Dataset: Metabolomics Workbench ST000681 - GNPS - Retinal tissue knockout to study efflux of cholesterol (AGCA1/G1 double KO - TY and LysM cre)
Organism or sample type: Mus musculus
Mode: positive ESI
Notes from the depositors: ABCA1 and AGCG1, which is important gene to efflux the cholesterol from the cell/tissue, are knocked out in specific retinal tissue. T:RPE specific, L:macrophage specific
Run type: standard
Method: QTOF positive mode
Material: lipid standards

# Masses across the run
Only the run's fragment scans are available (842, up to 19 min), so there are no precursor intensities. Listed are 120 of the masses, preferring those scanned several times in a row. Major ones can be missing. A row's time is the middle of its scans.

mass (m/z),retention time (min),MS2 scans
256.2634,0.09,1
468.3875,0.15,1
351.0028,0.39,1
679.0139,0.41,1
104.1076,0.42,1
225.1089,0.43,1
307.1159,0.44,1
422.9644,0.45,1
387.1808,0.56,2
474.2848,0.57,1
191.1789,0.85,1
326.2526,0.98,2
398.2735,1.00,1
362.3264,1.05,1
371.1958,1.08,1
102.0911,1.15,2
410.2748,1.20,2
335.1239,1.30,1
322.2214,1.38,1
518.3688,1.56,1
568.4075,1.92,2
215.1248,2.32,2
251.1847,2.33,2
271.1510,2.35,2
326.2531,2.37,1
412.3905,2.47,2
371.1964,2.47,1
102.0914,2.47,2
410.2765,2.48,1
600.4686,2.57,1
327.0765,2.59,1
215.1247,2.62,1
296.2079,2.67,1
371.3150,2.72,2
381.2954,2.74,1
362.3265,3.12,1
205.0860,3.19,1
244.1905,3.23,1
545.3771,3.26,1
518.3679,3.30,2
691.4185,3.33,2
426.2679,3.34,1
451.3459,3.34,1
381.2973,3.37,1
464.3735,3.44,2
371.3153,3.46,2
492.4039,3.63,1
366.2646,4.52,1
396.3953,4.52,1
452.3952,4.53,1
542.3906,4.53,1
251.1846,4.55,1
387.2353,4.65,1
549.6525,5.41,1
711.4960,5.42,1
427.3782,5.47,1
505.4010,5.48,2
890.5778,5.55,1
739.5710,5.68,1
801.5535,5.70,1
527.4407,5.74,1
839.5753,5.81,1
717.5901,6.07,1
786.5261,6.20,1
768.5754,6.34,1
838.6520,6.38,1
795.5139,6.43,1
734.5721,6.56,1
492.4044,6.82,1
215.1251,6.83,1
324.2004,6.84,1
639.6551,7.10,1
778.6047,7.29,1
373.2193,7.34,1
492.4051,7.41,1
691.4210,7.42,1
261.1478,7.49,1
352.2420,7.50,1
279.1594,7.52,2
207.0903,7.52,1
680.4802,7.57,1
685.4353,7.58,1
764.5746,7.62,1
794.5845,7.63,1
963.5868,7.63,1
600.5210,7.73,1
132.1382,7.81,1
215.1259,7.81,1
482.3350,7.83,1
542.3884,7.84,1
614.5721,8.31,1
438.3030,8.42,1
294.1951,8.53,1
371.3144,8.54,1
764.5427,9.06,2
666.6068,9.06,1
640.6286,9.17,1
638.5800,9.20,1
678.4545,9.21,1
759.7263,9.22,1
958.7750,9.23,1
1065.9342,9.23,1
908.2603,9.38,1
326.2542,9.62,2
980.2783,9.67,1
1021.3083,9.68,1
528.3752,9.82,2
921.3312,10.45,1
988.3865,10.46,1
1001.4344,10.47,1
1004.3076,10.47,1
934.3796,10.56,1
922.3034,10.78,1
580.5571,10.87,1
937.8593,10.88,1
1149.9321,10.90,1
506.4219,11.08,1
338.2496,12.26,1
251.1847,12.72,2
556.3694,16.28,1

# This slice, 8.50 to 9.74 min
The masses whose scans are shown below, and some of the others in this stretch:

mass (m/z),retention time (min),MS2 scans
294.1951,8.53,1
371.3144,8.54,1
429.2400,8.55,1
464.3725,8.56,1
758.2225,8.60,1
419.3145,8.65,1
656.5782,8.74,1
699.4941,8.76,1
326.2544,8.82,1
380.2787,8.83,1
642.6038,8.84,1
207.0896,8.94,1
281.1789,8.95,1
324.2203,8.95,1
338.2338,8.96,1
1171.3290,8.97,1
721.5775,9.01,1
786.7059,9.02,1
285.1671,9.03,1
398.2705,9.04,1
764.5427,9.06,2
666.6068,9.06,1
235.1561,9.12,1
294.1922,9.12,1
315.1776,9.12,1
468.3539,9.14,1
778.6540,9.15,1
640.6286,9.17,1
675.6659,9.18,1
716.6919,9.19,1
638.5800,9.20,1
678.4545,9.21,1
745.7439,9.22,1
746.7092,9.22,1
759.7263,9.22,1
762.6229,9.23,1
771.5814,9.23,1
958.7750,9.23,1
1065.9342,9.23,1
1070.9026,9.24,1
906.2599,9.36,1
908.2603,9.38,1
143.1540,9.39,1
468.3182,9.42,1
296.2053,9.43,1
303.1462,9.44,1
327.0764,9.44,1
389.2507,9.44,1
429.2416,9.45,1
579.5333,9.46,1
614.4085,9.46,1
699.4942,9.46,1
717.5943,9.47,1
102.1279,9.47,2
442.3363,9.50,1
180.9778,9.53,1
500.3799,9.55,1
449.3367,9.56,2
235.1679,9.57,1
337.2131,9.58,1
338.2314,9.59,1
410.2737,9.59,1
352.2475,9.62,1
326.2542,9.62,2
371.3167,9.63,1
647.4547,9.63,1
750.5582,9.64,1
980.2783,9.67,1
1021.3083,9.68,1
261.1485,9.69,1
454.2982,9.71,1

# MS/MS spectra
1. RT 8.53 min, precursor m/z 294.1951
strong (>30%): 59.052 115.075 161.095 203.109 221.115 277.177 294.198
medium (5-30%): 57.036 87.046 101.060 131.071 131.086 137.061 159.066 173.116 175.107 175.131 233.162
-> By mass alone: 131.086 C10H11+, 101.060 C5H9O2+.

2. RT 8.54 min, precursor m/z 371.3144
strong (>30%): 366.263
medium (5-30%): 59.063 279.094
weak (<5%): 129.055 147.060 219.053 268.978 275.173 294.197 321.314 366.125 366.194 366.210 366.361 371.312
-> Ion formula probably C22H43O4+. Some main peaks are unassigned, so the spectrum may be mixed.

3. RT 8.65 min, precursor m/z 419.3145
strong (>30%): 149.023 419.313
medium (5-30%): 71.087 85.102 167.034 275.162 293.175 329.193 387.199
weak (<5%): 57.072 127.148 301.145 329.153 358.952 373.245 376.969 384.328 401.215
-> By mass alone: 85.102 C6H13+. Formula candidates: C26H43O4+, score 0.49.

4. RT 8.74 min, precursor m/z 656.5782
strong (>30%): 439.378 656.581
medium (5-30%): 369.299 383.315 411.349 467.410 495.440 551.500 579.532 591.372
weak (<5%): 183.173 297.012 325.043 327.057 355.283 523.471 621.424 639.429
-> Ion formula probably C39H78NO6+.
Peak formulas, by exact mass:
m/z 355.283 C21H39O4+
m/z 369.299 C22H41O4+
m/z 383.315 C23H43O4+
m/z 411.349 C25H47O4+
m/z 439.378 C27H51O4+
m/z 467.410 C29H55O4+
m/z 495.440 C31H59O4+
m/z 523.471 C33H63O4+
m/z 551.500 C35H67O4+
m/z 579.532 C37H71O4+ (loss of C2H7NO2)
m/z 656.581 C39H78NO6+ precursor

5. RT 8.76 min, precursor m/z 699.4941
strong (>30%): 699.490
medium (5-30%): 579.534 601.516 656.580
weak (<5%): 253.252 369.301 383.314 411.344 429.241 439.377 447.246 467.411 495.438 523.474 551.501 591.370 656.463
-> A weak lead: PA 34:0, C37H73O8P, [M+Na]+. Another ion of the same compound would help confirm this. Estimated probability 0.64.
Peak formulas, by exact mass:
m/z 369.301 C22H41O4+
m/z 467.411 C29H55O4+
m/z 579.534 C35H72NaO4+
m/z 601.516 C37H70NaO4+ (loss of H3PO4)
m/z 699.490 C37H73NaO8P+ precursor

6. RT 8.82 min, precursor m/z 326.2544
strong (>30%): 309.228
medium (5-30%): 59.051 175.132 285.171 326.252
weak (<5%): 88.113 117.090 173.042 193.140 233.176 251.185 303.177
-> Ion C15H36NO6+, likely [M+NH4]+ of C15H32O6; structure open. Estimated probability 0.83.
Peak formulas, by exact mass:
m/z 117.090 C6H13O2+
m/z 175.132 C9H19O3+
m/z 309.228 C15H33O6+ (loss of NH3)
m/z 326.252 C15H36NO6+ precursor
Candidates for C15H32O6 [M+NH4]+, with the chance of each:
OCCCOCCCOCCCOCCCOCCCO, p=0.18
PPG (5), CC(O)COC(C)COC(C)COC(C)COC(C)CO, p=0.10
CC(O)COCC(C)OC(C)COCC(C)OC(C)CO, p=0.07
other, p=0.65

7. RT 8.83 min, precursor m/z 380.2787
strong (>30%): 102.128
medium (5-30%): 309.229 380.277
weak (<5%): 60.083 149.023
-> By mass alone: 102.128 C6H16N+. Formula candidates: C22H38NO4+, score 0.62. The first would be C22H37NO4 as [M+H]+.

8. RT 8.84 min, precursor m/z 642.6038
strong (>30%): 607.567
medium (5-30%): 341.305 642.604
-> Ion formula probably C39H80NO5+.
Peak formulas, by exact mass:
m/z 341.305 C21H41O3+
m/z 607.567 C39H75O4+ (loss of H2O + NH3)
m/z 642.604 C39H80NO5+ precursor

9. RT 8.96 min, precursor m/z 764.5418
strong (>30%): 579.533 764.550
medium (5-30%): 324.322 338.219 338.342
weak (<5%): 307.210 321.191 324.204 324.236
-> PS 34:0, C40H78NO10P, [M+H]+; phosphatidylserine by its class-specific fragments. Only the total of carbons and double bonds is known.
Peak formulas, by exact mass:
m/z 338.342 C22H44NO+
m/z 579.533 C37H71O4+
m/z 764.550 C40H79NO10P+ precursor

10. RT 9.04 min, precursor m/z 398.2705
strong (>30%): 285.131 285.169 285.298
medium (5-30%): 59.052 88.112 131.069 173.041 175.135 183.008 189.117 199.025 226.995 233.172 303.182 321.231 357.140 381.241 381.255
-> By mass alone: 88.112 C5H14N+.

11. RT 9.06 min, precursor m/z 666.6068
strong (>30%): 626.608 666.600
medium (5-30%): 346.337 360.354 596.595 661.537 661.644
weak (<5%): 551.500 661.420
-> Likely inorganic or metal-containing ion. Estimated probability 0.80.

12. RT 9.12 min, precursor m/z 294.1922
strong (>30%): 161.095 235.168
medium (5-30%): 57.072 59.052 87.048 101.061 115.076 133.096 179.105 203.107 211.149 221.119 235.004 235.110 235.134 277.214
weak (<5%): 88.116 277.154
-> By mass alone: 115.076 C6H11O2+.

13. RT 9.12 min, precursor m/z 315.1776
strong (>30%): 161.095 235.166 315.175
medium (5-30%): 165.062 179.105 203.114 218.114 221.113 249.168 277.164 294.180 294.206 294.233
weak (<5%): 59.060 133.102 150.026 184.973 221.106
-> No confident match or formula.

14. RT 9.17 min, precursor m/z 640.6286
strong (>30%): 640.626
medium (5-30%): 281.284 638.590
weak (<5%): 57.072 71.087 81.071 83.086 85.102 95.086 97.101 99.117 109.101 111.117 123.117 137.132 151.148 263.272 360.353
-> By mass alone: 151.148 C11H19+, 137.132 C10H17+, 123.117 C9H15+, 111.117 C8H15+, 109.101 C8H13+, 99.117 C7H15+, 97.101 C7H13+, 95.086 C7H11+.

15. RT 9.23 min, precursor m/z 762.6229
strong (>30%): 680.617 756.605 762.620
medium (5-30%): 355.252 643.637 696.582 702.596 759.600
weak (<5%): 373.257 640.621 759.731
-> Ion formula probably C44H85NNaO7+. Another ion of the same compound would help confirm this. Estimated probability 0.52.
Peak formulas, by exact mass:
m/z 643.637 C42H84NaO2+
m/z 702.596 C42H81NNaO5+ (loss of C2H4O2)
m/z 762.620 C44H85NNaO7+ precursor

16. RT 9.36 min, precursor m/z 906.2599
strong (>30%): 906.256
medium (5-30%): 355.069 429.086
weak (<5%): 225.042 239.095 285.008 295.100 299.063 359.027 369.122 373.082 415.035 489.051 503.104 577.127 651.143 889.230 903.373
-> Likely siloxane background ion. Estimated probability 0.95.

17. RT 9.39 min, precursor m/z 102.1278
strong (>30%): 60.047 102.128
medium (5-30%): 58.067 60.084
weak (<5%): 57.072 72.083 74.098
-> Ion formula probably C6H16N+.

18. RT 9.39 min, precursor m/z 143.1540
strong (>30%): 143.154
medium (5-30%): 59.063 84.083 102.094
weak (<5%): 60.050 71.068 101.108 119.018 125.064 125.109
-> Ion formula probably C8H19N2+. Another ion of the same compound would help confirm this.

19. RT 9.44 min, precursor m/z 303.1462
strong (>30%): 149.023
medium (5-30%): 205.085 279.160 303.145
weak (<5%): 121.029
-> Formula candidates: C13H24N2O4P+, score 0.45.

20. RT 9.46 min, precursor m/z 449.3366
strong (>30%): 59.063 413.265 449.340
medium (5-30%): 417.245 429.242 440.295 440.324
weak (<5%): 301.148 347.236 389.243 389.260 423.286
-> Ion formula probably C29H46NaO2+. May be an in-source fragment. Some main peaks are unassigned, so the spectrum may be mixed.

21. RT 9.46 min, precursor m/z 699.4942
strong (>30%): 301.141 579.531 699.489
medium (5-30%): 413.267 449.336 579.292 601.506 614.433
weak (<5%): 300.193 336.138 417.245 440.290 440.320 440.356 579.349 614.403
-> A weak lead: PA 34:0, C37H73O8P, [M+Na]+. Estimated probability 0.69.
Peak formulas, by exact mass:
m/z 413.267 C19H42O7P+
m/z 449.336 C24H50O5P+
m/z 579.531 C35H72NaO4+
m/z 699.489 C37H73NaO8P+ precursor

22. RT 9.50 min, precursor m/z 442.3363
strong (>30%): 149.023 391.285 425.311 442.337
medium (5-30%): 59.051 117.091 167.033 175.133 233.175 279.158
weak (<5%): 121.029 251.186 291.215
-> Ion formula probably C21H48NO8+.

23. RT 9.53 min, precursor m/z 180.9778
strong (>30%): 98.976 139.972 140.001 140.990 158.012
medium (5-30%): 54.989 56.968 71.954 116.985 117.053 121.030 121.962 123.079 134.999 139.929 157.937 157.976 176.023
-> Probably not a sample metabolite as such: iron adduct ion, FeC7H9S+. This scan alone may not settle the call. Estimated probability 0.73.

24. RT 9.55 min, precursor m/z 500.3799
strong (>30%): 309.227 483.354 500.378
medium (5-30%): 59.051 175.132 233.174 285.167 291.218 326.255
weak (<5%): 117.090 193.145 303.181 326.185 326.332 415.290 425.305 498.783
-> [M+NH4]+ of C24H50O9; a weak lead is PPG (8), CC(O)COC(C)COC(C)COC(C)COC(C)COC(C)COC(C)COC(C)CO or something close to it. Estimated probability 0.53.
Peak formulas, by exact mass:
m/z 117.090 C6H13O2+
m/z 175.132 C9H19O3+
m/z 233.174 C12H25O4+
m/z 309.227 C15H33O6+
m/z 483.354 C24H51O9+ (loss of NH3)
m/z 500.378 C24H54NO9+ precursor
Candidates for C24H50O9 [M+NH4]+, with the chance of each:
PPG (8), CC(O)COC(C)COC(C)COC(C)COC(C)COC(C)COC(C)COC(C)CO, p=0.30
OCCCOCCCOCCCOCCCOCCCOCCCOCCCOCCCO, p=0.16
other, p=0.54

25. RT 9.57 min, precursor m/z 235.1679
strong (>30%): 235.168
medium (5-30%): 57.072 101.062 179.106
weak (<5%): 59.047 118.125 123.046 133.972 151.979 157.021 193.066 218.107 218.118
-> [M+H]+ of C15H22O2; a weak lead is 3,5-Ditert-butyl-4-hydroxybenzaldehyde, CC(C)(C)c1cc(C=O)cc(C(C)(C)C)c1O or something close to it.

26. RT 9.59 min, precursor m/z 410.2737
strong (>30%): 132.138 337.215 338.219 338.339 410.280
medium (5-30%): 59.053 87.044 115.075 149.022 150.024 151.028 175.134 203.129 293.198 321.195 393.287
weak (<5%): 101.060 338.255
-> By mass alone: 132.138 C7H18NO+, 101.060 C5H9O2+, 87.044 C4H7O2+.

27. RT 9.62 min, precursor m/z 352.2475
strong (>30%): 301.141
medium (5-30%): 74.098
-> Ion formula probably C20H34NO4+. This scan alone may not settle the call. Some main peaks are unassigned, so the spectrum may be mixed.

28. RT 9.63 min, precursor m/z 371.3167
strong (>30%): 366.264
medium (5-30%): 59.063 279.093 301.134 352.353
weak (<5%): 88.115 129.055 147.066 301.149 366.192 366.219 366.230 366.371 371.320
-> Ion formula probably C22H43O4+. Some main peaks are unassigned, so the spectrum may be mixed.

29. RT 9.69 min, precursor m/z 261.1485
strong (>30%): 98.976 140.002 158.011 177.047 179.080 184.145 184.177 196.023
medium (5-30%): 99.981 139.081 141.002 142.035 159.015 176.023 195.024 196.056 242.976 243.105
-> Ion formula probably C16H21O3+. This scan alone may not settle the call. Some main peaks are unassigned, so the spectrum may be mixed.

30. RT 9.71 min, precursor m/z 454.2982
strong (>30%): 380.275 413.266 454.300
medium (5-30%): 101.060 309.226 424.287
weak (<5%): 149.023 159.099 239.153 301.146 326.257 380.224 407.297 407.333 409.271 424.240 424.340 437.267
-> Neutral losses: CH2O to 424.287. By mass alone: 101.060 C5H9O2+.

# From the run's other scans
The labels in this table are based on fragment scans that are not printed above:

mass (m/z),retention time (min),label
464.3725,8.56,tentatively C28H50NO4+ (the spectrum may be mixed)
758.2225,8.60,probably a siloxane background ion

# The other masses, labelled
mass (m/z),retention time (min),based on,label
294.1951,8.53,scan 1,unknown
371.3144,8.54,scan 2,tentatively C22H43O4+ (the spectrum may be mixed)
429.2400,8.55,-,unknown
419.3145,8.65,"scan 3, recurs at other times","unknown (perhaps background, or a peak's tail)"
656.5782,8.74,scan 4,tentatively C39H78NO6+
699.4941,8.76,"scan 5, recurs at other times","tentatively PA 34:0, C37H73O8P [M+Na]+ (perhaps background, or a peak's tail)"
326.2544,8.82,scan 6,probably C15H32O6 [M+NH4]+
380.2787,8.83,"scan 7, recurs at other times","unknown (perhaps background, or a peak's tail)"
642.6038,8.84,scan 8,tentatively C39H80NO5+
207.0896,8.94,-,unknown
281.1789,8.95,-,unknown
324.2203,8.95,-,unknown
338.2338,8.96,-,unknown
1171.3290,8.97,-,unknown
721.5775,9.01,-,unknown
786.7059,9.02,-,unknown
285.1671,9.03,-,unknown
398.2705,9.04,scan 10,unknown
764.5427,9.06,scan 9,"PS 34:0, C40H78NO10P [M+H]+"
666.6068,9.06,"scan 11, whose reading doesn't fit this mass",unknown
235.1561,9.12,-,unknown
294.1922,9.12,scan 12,unknown
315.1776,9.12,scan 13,unknown
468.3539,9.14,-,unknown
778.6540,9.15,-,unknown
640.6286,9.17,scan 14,unknown
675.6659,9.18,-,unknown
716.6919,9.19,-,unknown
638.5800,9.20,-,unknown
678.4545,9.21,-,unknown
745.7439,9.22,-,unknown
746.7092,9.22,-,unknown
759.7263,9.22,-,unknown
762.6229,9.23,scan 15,tentatively C44H85NNaO7+
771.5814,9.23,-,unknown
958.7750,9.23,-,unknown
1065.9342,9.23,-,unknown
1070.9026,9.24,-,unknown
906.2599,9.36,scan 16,probably a siloxane background ion
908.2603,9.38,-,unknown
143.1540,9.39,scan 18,tentatively C8H19N2+
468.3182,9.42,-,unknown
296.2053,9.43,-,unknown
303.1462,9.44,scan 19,unknown
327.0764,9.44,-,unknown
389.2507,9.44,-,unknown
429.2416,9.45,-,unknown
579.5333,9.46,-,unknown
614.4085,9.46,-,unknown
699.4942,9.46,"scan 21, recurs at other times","tentatively PA 34:0, C37H73O8P [M+Na]+ (perhaps background, or a peak's tail)"
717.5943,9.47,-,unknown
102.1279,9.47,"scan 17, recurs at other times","tentatively C6H16N+ (perhaps background, or a peak's tail)"
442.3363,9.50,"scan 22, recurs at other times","tentatively C21H48NO8+ (perhaps background, or a peak's tail)"
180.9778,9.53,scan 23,probably an iron adduct ion
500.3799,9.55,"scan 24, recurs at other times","tentatively PPG (8) or an isomer, C24H50O9 [M+NH4]+, usually a lab contaminant (perhaps background, or a peak's tail)"
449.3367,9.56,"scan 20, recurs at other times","tentatively C29H46NaO2+ (the spectrum may be mixed) (perhaps background, or a peak's tail)"
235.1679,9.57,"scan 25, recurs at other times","tentatively 3,5-Ditert-butyl-4-hydroxybenzaldehyde or an isomer, C15H22O2 [M+H]+, usually a lab contaminant (perhaps background, or a peak's tail)"
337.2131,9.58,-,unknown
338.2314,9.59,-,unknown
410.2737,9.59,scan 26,unknown
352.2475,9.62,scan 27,tentatively C20H34NO4+ (the spectrum may be mixed)
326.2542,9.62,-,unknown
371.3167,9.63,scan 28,tentatively C22H43O4+ (the spectrum may be mixed)
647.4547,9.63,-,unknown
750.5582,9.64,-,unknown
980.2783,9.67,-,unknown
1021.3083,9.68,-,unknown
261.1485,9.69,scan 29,tentatively C16H21O3+ (the spectrum may be mixed)
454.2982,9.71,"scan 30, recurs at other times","unknown (perhaps background, or a peak's tail)"